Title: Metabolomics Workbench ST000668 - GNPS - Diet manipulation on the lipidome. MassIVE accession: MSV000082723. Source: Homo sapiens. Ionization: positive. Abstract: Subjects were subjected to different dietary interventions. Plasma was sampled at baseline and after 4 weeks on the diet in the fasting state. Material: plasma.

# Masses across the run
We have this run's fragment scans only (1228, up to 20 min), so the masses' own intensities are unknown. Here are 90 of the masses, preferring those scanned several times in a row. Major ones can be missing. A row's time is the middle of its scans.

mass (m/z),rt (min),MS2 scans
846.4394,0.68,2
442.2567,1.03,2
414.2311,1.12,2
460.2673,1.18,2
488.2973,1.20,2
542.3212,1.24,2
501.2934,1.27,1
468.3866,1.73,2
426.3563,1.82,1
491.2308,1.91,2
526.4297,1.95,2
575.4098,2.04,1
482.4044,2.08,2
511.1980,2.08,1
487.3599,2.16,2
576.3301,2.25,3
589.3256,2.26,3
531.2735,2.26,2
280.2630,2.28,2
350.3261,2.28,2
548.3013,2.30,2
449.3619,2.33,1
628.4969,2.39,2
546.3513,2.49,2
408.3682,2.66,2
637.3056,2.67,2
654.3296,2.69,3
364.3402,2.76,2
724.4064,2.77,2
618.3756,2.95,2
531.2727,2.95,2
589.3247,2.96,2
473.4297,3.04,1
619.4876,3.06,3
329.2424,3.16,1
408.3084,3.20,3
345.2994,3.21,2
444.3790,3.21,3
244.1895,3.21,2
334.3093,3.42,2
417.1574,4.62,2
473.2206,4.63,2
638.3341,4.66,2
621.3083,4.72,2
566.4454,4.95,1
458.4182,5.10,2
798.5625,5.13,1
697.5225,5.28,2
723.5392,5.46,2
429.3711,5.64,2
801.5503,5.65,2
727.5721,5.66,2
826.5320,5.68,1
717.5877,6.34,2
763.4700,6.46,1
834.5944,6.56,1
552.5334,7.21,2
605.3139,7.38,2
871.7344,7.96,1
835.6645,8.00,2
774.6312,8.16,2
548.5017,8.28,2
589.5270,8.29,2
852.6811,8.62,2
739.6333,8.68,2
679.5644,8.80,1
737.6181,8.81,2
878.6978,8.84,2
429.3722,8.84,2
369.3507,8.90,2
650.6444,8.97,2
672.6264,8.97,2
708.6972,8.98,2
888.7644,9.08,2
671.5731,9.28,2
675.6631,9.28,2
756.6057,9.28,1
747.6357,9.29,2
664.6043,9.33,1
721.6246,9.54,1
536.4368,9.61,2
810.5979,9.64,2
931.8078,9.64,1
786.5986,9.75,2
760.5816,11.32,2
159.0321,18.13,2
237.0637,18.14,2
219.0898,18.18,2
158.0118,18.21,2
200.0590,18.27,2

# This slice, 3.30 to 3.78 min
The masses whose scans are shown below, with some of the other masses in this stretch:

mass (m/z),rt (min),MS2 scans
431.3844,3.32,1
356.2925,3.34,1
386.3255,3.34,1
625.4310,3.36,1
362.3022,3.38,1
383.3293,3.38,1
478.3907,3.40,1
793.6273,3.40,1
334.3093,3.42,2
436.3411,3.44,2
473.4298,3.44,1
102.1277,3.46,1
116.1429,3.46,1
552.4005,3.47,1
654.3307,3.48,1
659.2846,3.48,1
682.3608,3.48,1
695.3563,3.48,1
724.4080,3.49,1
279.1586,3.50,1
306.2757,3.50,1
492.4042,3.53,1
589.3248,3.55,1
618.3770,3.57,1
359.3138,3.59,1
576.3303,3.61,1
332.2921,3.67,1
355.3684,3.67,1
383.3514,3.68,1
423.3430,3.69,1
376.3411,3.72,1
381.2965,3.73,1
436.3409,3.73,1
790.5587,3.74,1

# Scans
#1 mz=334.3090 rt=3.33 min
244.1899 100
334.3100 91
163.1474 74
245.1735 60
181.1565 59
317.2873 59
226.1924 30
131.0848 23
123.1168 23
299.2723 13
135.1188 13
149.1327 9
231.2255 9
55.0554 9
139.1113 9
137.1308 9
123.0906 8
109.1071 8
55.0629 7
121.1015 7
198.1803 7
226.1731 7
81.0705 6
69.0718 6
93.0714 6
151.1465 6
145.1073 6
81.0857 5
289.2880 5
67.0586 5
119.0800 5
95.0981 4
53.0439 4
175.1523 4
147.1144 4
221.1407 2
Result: Fragments: 163.1474 C12H19+, 131.0848 C10H11+, 123.1168 C9H15+. Tentative composition C22H40NO+.

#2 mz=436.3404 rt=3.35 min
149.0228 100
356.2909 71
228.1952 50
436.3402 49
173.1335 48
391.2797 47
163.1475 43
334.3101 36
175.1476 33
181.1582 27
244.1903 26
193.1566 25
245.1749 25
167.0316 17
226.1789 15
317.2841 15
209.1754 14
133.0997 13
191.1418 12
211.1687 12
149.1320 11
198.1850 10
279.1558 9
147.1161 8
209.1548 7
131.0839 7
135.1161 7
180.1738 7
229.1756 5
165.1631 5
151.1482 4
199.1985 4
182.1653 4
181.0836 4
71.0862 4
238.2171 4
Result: Peaks explained: 228.1952 C13H26NO2+, 163.1475 C12H19+, 149.0228 C8H5O3+. Tentative composition C26H46NO4+. (p = 0.84).
Structure candidates for C26H42O4 [M+NH4]+, most likely first: Diisononyl phthalate, CC(C)CCCCCCOC(=O)c1ccccc1C(=O)OCCCCCCC(C)C (7%); Dinonyl phthalate, CCCCCCCCCOC(=O)c1ccccc1C(=O)OCCCCCCCCC (5%); Octyl decyl phthalate, CCCCCCCCCCOC(=O)c1ccccc1C(=O)OCCCCCCCC (5%); 2-octadecoxycarbonylbenzoic acid, CCCCCCCCCCCCCCCCCCOC(=O)c1ccccc1C(=O)O (3%); other (80%)

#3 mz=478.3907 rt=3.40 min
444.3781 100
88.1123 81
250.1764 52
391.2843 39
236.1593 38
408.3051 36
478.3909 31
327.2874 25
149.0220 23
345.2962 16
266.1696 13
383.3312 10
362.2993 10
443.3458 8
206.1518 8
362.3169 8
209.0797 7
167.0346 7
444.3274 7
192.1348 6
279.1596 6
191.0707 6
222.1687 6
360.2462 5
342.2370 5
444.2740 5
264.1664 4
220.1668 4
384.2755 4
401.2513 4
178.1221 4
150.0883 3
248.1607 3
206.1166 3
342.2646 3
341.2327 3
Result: Tentative composition C29H52NO4+. This scan alone may not settle the call. Much of the strong signal is not assigned to this ion.

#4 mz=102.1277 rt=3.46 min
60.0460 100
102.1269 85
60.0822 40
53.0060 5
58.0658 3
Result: Tentative composition C6H16N+.

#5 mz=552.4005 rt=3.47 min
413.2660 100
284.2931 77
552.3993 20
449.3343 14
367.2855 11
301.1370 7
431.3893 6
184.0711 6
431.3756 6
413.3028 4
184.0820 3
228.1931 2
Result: Fragments: 413.3028 C20H46O6P+, 413.2660 C19H42O7P+, 284.2931 C18H38NO+. Tentative composition C28H59NO7P+. (p = 0.73).
Structure candidates for C28H58NO7P [M+H]+, most likely first: CC(C)CCCCCCCCCCCCCC(C)CC(=O)OCC(O)COP(=O)([O-])OCC[N+](C)(C)C (6%); other (94%)

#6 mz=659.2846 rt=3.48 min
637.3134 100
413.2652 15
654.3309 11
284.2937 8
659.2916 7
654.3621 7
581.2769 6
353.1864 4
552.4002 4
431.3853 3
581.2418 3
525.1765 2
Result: Tentative composition C33H50NaO8P2+. Much of the strong signal is not assigned to this ion.

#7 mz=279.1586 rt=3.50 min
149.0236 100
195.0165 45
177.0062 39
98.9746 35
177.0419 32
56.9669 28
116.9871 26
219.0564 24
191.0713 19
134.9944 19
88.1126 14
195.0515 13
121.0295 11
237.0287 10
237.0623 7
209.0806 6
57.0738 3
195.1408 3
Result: Assigned product ions: 209.0806 C11H13O4+, 149.0236 C8H5O3+. The ion is C16H23O4+. Possibly formed in the source. Much of the strong signal is not assigned to this ion.

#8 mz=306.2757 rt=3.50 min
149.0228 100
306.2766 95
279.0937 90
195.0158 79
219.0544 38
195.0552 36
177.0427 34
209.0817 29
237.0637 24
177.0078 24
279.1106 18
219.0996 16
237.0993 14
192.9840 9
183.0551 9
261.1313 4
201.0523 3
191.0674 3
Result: The ion is C18H37NNaO+. Another ion of the same compound would help confirm this. Much of the strong signal is not assigned to this ion.

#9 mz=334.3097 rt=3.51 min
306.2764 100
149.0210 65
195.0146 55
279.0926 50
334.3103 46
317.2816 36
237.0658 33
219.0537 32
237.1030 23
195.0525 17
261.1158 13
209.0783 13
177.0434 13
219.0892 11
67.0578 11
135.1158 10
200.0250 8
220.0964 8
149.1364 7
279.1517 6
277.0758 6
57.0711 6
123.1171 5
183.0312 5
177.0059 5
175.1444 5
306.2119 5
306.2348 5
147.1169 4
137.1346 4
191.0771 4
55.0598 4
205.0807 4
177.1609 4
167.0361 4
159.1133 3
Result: Peaks explained: 317.2816 C22H37O+, 306.2764 C20H36NO+, 147.1169 C11H15+, 135.1158 C10H15+, 123.1171 C9H15+. Tentative composition C22H40NO+. Much of the strong signal is not assigned to this ion.

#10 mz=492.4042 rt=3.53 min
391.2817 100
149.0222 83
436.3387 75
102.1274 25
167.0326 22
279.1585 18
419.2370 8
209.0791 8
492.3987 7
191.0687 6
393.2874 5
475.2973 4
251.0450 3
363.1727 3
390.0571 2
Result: Peaks explained: 436.3387 C26H46NO4+, 391.2817 C24H39O4+, 149.0222 C8H5O3+. Tentative composition C30H54NO4+. (p = 0.79)

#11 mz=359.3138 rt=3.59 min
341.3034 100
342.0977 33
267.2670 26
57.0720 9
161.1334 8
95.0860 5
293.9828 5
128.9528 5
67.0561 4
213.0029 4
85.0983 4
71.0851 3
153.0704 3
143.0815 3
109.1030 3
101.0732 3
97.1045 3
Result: Tentative composition C21H43O4+. This scan alone may not settle the call. (p = 0.77)

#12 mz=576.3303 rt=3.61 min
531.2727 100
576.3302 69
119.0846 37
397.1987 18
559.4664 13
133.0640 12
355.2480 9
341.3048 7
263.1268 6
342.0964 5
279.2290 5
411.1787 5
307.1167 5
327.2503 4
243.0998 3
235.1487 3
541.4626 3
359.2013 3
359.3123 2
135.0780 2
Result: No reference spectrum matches. Tentative formulas, best first: C27H50N3O8S+, score 0.09. Precursor loses C2H7N to 531.2727. Fragments with one fitting formula: 119.0846 C9H11+.

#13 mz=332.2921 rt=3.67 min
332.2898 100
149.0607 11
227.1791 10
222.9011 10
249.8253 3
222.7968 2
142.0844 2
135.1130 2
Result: Tentative composition C20H39NNaO+. This scan alone may not settle the call.

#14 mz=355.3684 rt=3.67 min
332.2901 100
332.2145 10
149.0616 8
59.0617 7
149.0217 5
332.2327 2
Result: Tentative composition C22H47N2O+. This scan alone may not settle the call. Much of the strong signal is not assigned to this ion.

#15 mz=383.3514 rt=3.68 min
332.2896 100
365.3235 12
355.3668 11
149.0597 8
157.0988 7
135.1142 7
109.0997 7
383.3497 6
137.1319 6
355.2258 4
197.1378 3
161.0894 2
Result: Tentative composition C24H47O3+. This scan alone may not settle the call.

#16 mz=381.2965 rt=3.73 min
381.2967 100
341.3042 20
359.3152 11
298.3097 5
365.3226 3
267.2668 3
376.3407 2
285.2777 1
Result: Probably MG 18:0, C21H42O4, as [M+Na]+. Another ion of the same compound would help confirm this. (p = 0.70)

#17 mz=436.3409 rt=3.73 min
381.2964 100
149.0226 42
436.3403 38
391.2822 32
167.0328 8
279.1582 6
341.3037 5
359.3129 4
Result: The ion is C26H46NO4+. This scan alone may not settle the call.

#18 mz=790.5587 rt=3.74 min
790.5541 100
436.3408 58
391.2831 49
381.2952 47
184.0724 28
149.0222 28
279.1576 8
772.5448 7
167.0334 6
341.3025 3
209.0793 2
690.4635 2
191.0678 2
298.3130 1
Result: Assigned product ions: 436.3408 C26H46NO4+, 391.2831 C24H39O4+, 184.0724 C5H15NO4P+. Tentative composition C42H81NO10P+. (p = 0.55)

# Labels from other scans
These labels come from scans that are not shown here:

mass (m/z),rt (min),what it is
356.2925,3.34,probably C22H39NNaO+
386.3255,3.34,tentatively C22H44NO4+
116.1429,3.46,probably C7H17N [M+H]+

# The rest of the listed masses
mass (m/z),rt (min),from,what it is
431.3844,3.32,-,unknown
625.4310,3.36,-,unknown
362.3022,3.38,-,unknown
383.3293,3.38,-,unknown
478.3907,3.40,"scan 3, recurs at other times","tentatively C29H52NO4+ (the spectrum may be mixed) (perhaps background, or a peak's tail)"
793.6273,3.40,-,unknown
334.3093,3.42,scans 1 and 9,tentatively C22H40NO+
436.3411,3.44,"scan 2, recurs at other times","tentatively C26H46NO4+ (perhaps background, or a peak's tail)"
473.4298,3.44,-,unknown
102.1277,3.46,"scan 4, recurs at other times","tentatively C6H16N+ (perhaps background, or a peak's tail)"
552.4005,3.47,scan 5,tentatively C28H59NO7P+
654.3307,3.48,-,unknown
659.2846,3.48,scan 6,tentatively C33H50NaO8P2+ (the spectrum may be mixed)
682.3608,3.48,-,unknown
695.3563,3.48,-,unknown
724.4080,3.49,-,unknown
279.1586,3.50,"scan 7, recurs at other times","probably C16H23O4+ (the spectrum may be mixed) (perhaps background, or a peak's tail)"
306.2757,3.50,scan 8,probably C18H37NNaO+ (the spectrum may be mixed)
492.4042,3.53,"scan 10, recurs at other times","tentatively C30H54NO4+ (perhaps background, or a peak's tail)"
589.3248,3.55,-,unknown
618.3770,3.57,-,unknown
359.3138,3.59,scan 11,tentatively C21H43O4+
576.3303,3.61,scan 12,unknown
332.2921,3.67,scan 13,tentatively C20H39NNaO+
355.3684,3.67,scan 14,tentatively C22H47N2O+ (the spectrum may be mixed)
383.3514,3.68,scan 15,tentatively C24H47O3+
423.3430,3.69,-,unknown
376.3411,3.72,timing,probably [M+NH4]+ of the molecule that gives 381.2965 (likely MG 18:0)
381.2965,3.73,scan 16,"likely MG 18:0, C21H42O4 [M+Na]+"
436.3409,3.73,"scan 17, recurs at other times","probably C26H46NO4+ (perhaps background, or a peak's tail)"
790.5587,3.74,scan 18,tentatively C42H81NO10P+

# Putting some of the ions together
- At 3.73 min, 2 masses probably come from one molecule, likely MG 18:0 (C21H42O4): 381.2965 [M+Na]+ and 376.3411 [M+NH4]+.